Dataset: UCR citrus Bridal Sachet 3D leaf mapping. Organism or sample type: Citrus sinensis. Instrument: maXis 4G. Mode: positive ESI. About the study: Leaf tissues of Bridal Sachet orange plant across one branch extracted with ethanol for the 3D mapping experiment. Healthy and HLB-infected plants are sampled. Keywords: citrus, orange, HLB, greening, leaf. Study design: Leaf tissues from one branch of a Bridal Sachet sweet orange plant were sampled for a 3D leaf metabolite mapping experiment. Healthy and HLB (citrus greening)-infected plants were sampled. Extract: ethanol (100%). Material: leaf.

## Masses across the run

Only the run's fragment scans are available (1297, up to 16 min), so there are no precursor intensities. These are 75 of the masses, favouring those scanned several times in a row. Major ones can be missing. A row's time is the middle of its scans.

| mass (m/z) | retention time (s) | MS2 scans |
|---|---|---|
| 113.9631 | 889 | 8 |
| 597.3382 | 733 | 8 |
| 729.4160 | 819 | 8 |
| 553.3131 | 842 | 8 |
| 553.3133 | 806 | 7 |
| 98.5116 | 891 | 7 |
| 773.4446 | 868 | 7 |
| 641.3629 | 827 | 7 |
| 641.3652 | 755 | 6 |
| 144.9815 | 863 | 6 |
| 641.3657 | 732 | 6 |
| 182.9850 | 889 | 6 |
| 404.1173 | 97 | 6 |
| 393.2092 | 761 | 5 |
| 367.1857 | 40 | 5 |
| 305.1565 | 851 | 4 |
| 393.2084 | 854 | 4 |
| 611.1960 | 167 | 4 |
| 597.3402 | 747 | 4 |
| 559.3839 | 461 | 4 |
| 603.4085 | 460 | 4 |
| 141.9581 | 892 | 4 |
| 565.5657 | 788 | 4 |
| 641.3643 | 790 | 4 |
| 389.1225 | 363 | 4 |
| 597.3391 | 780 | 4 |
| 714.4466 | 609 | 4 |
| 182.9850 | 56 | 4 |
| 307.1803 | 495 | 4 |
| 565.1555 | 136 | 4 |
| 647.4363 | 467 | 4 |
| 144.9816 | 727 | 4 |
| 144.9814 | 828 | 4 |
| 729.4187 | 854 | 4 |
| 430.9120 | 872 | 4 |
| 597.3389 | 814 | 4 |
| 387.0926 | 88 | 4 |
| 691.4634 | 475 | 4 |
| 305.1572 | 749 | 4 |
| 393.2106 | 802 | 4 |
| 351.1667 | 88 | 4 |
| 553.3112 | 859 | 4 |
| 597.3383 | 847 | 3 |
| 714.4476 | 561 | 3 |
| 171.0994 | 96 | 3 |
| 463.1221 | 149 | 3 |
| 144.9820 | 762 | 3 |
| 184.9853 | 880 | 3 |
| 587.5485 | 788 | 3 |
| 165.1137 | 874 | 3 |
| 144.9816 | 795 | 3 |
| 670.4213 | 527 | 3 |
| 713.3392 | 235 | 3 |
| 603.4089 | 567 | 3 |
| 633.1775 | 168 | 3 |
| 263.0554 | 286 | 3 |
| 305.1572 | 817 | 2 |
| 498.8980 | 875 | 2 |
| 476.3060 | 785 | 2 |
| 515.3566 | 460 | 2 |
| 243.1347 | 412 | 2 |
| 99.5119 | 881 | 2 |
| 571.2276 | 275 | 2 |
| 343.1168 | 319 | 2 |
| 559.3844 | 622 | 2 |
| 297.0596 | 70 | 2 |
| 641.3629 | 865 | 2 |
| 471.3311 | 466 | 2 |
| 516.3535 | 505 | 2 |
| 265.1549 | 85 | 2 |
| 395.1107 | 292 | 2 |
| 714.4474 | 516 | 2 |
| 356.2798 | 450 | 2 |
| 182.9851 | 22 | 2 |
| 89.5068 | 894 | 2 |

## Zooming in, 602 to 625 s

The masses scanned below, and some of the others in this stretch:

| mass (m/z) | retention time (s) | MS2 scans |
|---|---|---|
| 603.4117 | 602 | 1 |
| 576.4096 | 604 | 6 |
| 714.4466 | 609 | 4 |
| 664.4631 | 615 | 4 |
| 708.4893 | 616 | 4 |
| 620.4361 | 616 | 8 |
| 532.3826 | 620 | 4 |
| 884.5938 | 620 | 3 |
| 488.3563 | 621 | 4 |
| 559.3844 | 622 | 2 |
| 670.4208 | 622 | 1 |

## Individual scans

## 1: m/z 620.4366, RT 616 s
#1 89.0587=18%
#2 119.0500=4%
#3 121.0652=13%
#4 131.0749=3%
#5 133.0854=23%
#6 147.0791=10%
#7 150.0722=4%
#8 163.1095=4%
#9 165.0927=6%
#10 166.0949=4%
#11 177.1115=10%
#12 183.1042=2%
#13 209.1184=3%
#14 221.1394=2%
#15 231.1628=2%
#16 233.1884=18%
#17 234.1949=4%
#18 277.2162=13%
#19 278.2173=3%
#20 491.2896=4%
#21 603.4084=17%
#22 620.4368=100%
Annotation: Tentatively Igepal CA, CC(C)(C)CC(C)(C)c1ccc(OCCOCCOCCOCCOCCOCCOCCOCCOCCO)cc1 (C32H58O10, [M+NH4]+). Likely class: Benzene and substituted derivatives.
Assigned peaks: 620.4368 = C32H62NO10+ precursor; 603.4084 = C32H59O10+ (NH3 lost); 277.2162 = C18H29O2+; 221.1394 = C10H21O5+; 177.1115 = C8H17O4+; 147.0791 = C10H11O+; 133.0854 = C6H13O3+; 121.0652 = C8H9O+; 119.0500 = C8H7O+; 89.0587 = C4H9O2+
Possible structures for C32H58O10 [M+NH4]+ (probability): Igepal CA, CC(C)(C)CC(C)(C)c1ccc(OCCOCCOCCOCCOCCOCCOCCOCCOCCO)cc1, p=55%; CCCCCCCCc1ccc(OCCOCCOCCOCCOCCOCCOCCOCCOCCO)cc1, p=13%; other, p=32%

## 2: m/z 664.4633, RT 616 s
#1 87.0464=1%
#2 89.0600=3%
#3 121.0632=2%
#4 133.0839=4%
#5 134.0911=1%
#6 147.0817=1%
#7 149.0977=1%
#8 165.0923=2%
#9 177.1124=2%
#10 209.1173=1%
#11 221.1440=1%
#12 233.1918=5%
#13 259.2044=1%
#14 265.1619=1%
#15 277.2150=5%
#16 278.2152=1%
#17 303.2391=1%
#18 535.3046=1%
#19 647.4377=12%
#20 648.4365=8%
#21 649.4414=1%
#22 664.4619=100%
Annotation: Tentatively Oxtoxynol-10, CC(C)(C)CC(C)(C)c1ccc(OCCOCCOCCOCCOCCOCCOCCOCCOCCOCCO)cc1 (C34H62O11, [M+NH4]+).
Assigned peaks: 664.4619 = C34H66NO11+ precursor; 647.4377 = C34H63O11+ (NH3 lost); 535.3046 = C26H47O11+ (C8H19N lost); 277.2150 = C18H29O2+; 265.1619 = C12H25O6+; 259.2044 = C18H27O+; 209.1173 = C12H17O3+; 177.1124 = C8H17O4+; 133.0839 = C6H13O3+; 121.0632 = C8H9O+; 89.0600 = C4H9O2+
Possible structures for C34H62O11 [M+NH4]+ (probability): Oxtoxynol-10, CC(C)(C)CC(C)(C)c1ccc(OCCOCCOCCOCCOCCOCCOCCOCCOCCOCCO)cc1, p=59%; CCCCCCCCc1ccc(OCCOCCOCCOCCOCCOCCOCCOCCOCCOCCO)cc1, p=10%; CCCCCC(C)(C)c1ccc(OCCOCCOCCOCCOCCOCCOCCOCCOCCOCCO)cc1, p=4%; other, p=27%

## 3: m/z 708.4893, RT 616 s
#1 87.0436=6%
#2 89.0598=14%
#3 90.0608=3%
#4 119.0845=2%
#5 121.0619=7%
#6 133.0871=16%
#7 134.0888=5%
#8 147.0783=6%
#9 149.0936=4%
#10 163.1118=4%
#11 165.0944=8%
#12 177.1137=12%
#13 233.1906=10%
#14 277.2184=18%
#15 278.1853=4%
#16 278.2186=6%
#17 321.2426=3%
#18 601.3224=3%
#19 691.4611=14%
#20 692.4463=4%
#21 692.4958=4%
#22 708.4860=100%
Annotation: The ion is C36H70NO12+. A better scan would help confirm this.
Assigned peaks: 708.4860 = C36H70NO12+ precursor; 691.4611 = C36H67O12+ (NH3 lost); 321.2426 = C20H33O3+; 163.1118 = C11H15O+; 147.0783 = C10H11O+; 119.0845 = C9H11+; 89.0598 = C4H9O2+; 87.0436 = C4H7O2+

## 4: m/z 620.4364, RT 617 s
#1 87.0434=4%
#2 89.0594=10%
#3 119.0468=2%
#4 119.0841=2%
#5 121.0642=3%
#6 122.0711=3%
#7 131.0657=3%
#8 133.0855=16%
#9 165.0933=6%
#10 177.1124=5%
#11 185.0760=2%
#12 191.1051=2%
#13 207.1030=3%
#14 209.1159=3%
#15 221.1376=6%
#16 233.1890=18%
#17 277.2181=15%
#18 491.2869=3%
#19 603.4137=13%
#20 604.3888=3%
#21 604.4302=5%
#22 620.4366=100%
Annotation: Tentatively CCCCCCCCc1ccc(OCCOCCOCCOCCOCCOCCOCCOCCOCCO)cc1 or a related isomer (C32H58O10, [M+NH4]+).
Assigned peaks: 620.4366 = C32H62NO10+ precursor; 603.4137 = C32H59O10+ (NH3 lost); 491.2869 = C24H43O10+ (C8H19N lost); 221.1376 = C10H21O5+; 209.1159 = C12H17O3+; 191.1051 = C12H15O2+; 177.1124 = C8H17O4+; 133.0855 = C6H13O3+; 121.0642 = C8H9O+; 119.0841 = C9H11+; 89.0594 = C4H9O2+; 87.0434 = C4H7O2+

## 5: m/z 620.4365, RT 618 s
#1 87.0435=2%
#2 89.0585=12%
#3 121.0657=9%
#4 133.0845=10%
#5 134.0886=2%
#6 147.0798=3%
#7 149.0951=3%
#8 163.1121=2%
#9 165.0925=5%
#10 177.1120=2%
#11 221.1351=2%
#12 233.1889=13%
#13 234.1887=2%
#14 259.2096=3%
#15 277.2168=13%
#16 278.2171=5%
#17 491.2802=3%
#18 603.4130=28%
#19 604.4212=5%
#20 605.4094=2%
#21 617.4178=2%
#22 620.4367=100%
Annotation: Tentatively Igepal CA, CC(C)(C)CC(C)(C)c1ccc(OCCOCCOCCOCCOCCOCCOCCOCCOCCO)cc1 (C32H58O10, [M+NH4]+).
Assigned peaks: 620.4367 = C32H62NO10+ precursor; 603.4130 = C32H59O10+ (NH3 lost); 491.2802 = C24H43O10+ (C8H19N lost); 277.2168 = C18H29O2+; 177.1120 = C8H17O4+; 163.1121 = C11H15O+; 149.0951 = C10H13O+; 147.0798 = C10H11O+; 133.0845 = C6H13O3+; 121.0657 = C8H9O+; 89.0585 = C4H9O2+; 87.0435 = C4H7O2+
Possible structures for C32H58O10 [M+NH4]+ (probability): Igepal CA, CC(C)(C)CC(C)(C)c1ccc(OCCOCCOCCOCCOCCOCCOCCOCCOCCO)cc1, p=57%; CCCCCCCCc1ccc(OCCOCCOCCOCCOCCOCCOCCOCCOCCO)cc1, p=13%; other, p=30%

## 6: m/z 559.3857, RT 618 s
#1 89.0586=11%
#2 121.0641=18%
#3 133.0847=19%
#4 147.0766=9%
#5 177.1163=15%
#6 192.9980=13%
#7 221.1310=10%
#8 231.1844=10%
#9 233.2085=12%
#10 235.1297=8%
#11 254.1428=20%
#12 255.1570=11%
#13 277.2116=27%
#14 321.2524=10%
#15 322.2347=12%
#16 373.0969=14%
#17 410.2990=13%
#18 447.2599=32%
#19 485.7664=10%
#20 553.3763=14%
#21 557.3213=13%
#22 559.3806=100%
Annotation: Ion formula probably C30H55O9+. A better scan would help confirm this.

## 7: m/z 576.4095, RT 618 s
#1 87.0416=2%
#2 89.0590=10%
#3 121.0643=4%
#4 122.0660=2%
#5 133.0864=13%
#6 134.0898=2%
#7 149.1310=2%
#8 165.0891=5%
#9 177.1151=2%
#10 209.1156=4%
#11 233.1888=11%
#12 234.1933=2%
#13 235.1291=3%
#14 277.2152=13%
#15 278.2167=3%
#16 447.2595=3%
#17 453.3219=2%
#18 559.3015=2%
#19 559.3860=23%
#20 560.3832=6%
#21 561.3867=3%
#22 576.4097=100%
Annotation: Likely Anapoe-X-114, CC(C)(C)CC(C)(C)c1ccc(OCCOCCOCCOCCOCCOCCOCCOCCO)cc1 (C30H54O9, [M+NH4]+). Likely class: Benzene and substituted derivatives.
Assigned peaks: 576.4097 = C30H58NO9+ precursor; 559.3860 = C30H55O9+ (NH3 lost); 447.2595 = C22H39O9+ (piece *c1ccc(OCCOCCOCCOCCOCCOCCOCCOCCO)cc1); 277.2152 = C18H29O2+ (piece *CCOCCOc1ccc(C(C)(C)CC(C)(C)C)cc1); 209.1156 = C12H17O3+; 165.0891 = C10H13O2+; 149.1310 = C11H17+; 133.0864 = C6H13O3+ (piece *CCOCCOCCO); 121.0643 = C8H9O+; 89.0590 = C4H9O2+ (piece *CCOCCO)
Possible structures for C30H54O9 [M+NH4]+ (probability): Anapoe-X-114, CC(C)(C)CC(C)(C)c1ccc(OCCOCCOCCOCCOCCOCCOCCOCCO)cc1, p=73%; CCCCCCCCc1ccc(OCCOCCOCCOCCOCCOCCOCCOCCO)cc1, p=4%; other, p=23%

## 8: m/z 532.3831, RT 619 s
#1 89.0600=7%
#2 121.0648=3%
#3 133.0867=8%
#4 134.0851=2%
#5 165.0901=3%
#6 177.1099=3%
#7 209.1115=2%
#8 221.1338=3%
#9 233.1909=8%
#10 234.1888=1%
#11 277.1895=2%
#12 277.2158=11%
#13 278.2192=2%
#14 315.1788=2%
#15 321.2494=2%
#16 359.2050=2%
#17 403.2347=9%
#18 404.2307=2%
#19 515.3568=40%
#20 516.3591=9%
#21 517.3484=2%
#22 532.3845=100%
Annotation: Likely CC(C)(C)CC(C)(C)c1ccc(OCCOCCOCCOCCOCCOCCOCCO)cc1 (C28H50O8, [M+NH4]+).
Assigned peaks: 532.3845 = C28H54NO8+ precursor; 515.3568 = C28H51O8+ (NH3 lost); 403.2347 = C20H35O8+ (piece *c1ccc(OCCOCCOCCOCCOCCOCCOCCO)cc1); 315.1788 = C16H27O6+; 277.2158 = C18H29O2+ (piece *CCOCCOc1ccc(C(C)(C)CC(C)(C)C)cc1); 221.1338 = C17H17+; 165.0901 = C10H13O2+; 121.0648 = C8H9O+
Possible structures for C28H50O8 [M+NH4]+ (probability): CC(C)(C)CC(C)(C)c1ccc(OCCOCCOCCOCCOCCOCCOCCO)cc1, p=75%; CCCCCC(C)(C)c1ccc(OCCOCCOCCOCCOCCOCCOCCO)cc1, p=4%; other, p=21%

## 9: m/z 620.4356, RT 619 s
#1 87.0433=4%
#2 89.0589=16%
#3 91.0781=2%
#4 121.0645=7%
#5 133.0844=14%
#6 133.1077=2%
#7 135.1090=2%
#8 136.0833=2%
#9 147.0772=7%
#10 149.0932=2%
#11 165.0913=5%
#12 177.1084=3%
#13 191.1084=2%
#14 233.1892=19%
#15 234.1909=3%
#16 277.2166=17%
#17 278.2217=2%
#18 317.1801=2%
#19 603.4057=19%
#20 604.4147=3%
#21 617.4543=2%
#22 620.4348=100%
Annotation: Tentatively Igepal CA, CC(C)(C)CC(C)(C)c1ccc(OCCOCCOCCOCCOCCOCCOCCOCCOCCO)cc1 (C32H58O10, [M+NH4]+).
Assigned peaks: 620.4348 = C32H62NO10+ precursor; 603.4057 = C32H59O10+ (NH3 lost); 277.2166 = C18H29O2+; 165.0913 = C10H13O2+; 133.0844 = C6H13O3+; 121.0645 = C8H9O+; 89.0589 = C4H9O2+; 87.0433 = C4H7O2+
Possible structures for C32H58O10 [M+NH4]+ (probability): Igepal CA, CC(C)(C)CC(C)(C)c1ccc(OCCOCCOCCOCCOCCOCCOCCOCCOCCO)cc1, p=56%; CCCCCCCCc1ccc(OCCOCCOCCOCCOCCOCCOCCOCCOCCO)cc1, p=13%; other, p=31%

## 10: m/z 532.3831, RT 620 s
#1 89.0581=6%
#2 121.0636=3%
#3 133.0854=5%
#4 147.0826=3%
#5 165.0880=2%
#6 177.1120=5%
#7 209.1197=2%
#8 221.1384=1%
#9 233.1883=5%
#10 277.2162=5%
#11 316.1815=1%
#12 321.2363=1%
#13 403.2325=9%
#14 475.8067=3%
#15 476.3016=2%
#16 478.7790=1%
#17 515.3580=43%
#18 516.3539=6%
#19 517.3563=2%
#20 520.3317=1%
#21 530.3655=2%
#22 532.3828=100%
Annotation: Likely CC(C)(C)CC(C)(C)c1ccc(OCCOCCOCCOCCOCCOCCOCCO)cc1 (C28H50O8, [M+NH4]+).
Assigned peaks: 532.3828 = C28H54NO8+ precursor; 516.3539 = C27H50NO8+ (CH4 lost); 515.3580 = C28H51O8+ (NH3 lost); 403.2325 = C20H35O8+ (piece *c1ccc(OCCOCCOCCOCCOCCOCCOCCO)cc1); 277.2162 = C18H29O2+ (piece *CCOCCOc1ccc(C(C)(C)CC(C)(C)C)cc1); 121.0636 = C8H9O+
Possible structures for C28H50O8 [M+NH4]+ (probability): CC(C)(C)CC(C)(C)c1ccc(OCCOCCOCCOCCOCCOCCOCCO)cc1, p=75%; CCCCCC(C)(C)c1ccc(OCCOCCOCCOCCOCCOCCOCCO)cc1, p=4%; other, p=21%

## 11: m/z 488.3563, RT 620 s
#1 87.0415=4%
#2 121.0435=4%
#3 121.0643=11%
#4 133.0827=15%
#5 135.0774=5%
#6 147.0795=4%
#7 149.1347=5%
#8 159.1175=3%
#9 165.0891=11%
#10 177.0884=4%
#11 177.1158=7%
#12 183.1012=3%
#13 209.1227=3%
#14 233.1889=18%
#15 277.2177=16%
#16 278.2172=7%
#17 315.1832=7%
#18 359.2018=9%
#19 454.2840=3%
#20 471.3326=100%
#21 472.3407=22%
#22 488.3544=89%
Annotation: Likely CC(C)(C)CC(C)(C)c1ccc(OCCOCCOCCOCCOCCOCCO)cc1 (C26H46O7, [M+NH4]+).
Assigned peaks: 488.3544 = C26H50NO7+ precursor; 471.3326 = C26H47O7+ (NH3 lost); 359.2018 = C18H31O7+ (piece *c1ccc(OCCOCCOCCOCCOCCOCCO)cc1); 165.0891 = C10H13O2+; 121.0643 = C8H9O+
Possible structures for C26H46O7 [M+NH4]+ (probability): CC(C)(C)CC(C)(C)c1ccc(OCCOCCOCCOCCOCCOCCO)cc1, p=74%; other, p=26%

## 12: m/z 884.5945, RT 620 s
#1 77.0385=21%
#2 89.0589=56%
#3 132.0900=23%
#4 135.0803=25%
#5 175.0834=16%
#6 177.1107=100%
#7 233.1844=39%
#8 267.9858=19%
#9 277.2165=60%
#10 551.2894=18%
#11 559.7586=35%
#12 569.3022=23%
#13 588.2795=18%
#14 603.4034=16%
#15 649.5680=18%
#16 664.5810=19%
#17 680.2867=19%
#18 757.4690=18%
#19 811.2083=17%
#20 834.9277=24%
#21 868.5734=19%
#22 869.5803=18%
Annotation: Small ions: 89.0589 C4H9O2+, 77.0385 C6H5+. Possible markers: 89.0589 (polyethylene glycol unit).

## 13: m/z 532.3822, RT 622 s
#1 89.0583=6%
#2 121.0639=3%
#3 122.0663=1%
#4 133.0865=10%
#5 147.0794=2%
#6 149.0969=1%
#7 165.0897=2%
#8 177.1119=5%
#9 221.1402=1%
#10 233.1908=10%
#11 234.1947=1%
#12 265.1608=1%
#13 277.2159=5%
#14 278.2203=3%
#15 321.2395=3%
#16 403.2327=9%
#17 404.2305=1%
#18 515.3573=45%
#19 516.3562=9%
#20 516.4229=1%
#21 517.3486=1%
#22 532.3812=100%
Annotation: Likely CC(C)(C)CC(C)(C)c1ccc(OCCOCCOCCOCCOCCOCCOCCO)cc1 (C28H50O8, [M+NH4]+).
Assigned peaks: 532.3812 = C28H54NO8+ precursor; 516.3562 = C27H50NO8+ (CH4 lost); 515.3573 = C28H51O8+ (NH3 lost); 403.2327 = C20H35O8+ (piece *c1ccc(OCCOCCOCCOCCOCCOCCOCCO)cc1); 277.2159 = C18H29O2+ (piece *CCOCCOc1ccc(C(C)(C)CC(C)(C)C)cc1); 165.0897 = C10H13O2+; 147.0794 = C10H11O+; 121.0639 = C8H9O+
Possible structures for C28H50O8 [M+NH4]+ (probability): CC(C)(C)CC(C)(C)c1ccc(OCCOCCOCCOCCOCCOCCOCCO)cc1, p=75%; CCCCCC(C)(C)c1ccc(OCCOCCOCCOCCOCCOCCOCCO)cc1, p=4%; other, p=21%

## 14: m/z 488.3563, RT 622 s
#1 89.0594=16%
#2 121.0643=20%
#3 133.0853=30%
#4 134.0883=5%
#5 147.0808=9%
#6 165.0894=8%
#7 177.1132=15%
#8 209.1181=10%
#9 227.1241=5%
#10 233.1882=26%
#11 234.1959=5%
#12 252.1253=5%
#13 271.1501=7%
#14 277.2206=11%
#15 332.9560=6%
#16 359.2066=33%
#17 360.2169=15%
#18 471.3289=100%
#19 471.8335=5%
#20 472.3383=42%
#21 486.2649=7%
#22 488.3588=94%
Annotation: Likely CC(C)(C)CC(C)(C)c1ccc(OCCOCCOCCOCCOCCOCCO)cc1 (C26H46O7, [M+NH4]+).
Assigned peaks: 488.3588 = C26H50NO7+ precursor; 471.3289 = C26H47O7+ (NH3 lost); 359.2066 = C18H31O7+ (piece *c1ccc(OCCOCCOCCOCCOCCOCCO)cc1); 209.1181 = C12H17O3+; 165.0894 = C10H13O2+; 147.0808 = C10H11O+; 121.0643 = C8H9O+
Possible structures for C26H46O7 [M+NH4]+ (probability): CC(C)(C)CC(C)(C)c1ccc(OCCOCCOCCOCCOCCOCCO)cc1, p=73%; other, p=27%

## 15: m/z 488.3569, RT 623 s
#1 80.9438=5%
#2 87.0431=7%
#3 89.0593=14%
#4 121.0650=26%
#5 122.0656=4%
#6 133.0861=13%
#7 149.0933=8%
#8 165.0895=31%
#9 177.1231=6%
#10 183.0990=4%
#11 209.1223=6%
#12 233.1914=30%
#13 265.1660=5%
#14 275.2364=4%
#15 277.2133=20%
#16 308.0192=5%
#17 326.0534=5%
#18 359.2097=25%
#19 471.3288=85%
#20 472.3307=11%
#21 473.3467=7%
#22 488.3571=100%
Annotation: Ion formula probably C27H46N5O3+.
Assigned peaks: 488.3571 = C27H46N5O3+ precursor; 471.3288 = C27H43N4O3+ (NH3 lost); 359.2097 = C19H27N4O3+ (C8H19N lost); 277.2133 = C18H29O2+; 275.2364 = C19H31O+; 265.1660 = C13H21N4O2+; 177.1231 = C7H17N2O3+; 165.0895 = C10H13O2+; 121.0650 = C8H9O+; 87.0431 = C4H7O2+

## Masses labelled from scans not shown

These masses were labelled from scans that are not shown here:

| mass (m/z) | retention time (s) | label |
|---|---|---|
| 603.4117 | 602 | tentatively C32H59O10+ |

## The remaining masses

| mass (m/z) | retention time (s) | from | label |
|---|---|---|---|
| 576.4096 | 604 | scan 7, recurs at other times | likely Anapoe-X-114, C30H54O9 [M+NH4]+, usually a lab contaminant (perhaps background, or a peak's tail) |
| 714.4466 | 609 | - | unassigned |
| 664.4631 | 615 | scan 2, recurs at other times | tentatively Oxtoxynol-10, C34H62O11 [M+NH4]+, usually a lab contaminant (perhaps background, or a peak's tail) |
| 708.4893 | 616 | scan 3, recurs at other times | probably C36H70NO12+ (perhaps background, or a peak's tail) |
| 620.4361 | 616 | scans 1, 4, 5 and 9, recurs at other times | tentatively Igepal CA, C32H58O10 [M+NH4]+, usually a lab contaminant (perhaps background, or a peak's tail) |
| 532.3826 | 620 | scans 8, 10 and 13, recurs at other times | likely CC(C)(C)CC(C)(C)c1ccc(OCCOCCOCCOCCOCCOCCOCCO)cc1, C28H50O8 [M+NH4]+, usually a lab contaminant (perhaps background, or a peak's tail) |
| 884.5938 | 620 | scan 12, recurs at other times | unassigned (perhaps background, or a peak's tail) |
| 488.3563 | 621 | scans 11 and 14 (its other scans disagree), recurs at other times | likely CC(C)(C)CC(C)(C)c1ccc(OCCOCCOCCOCCOCCOCCO)cc1, C26H46O7 [M+NH4]+, usually a lab contaminant (perhaps background, or a peak's tail) |
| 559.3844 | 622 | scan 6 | tentatively C30H55O9+ |
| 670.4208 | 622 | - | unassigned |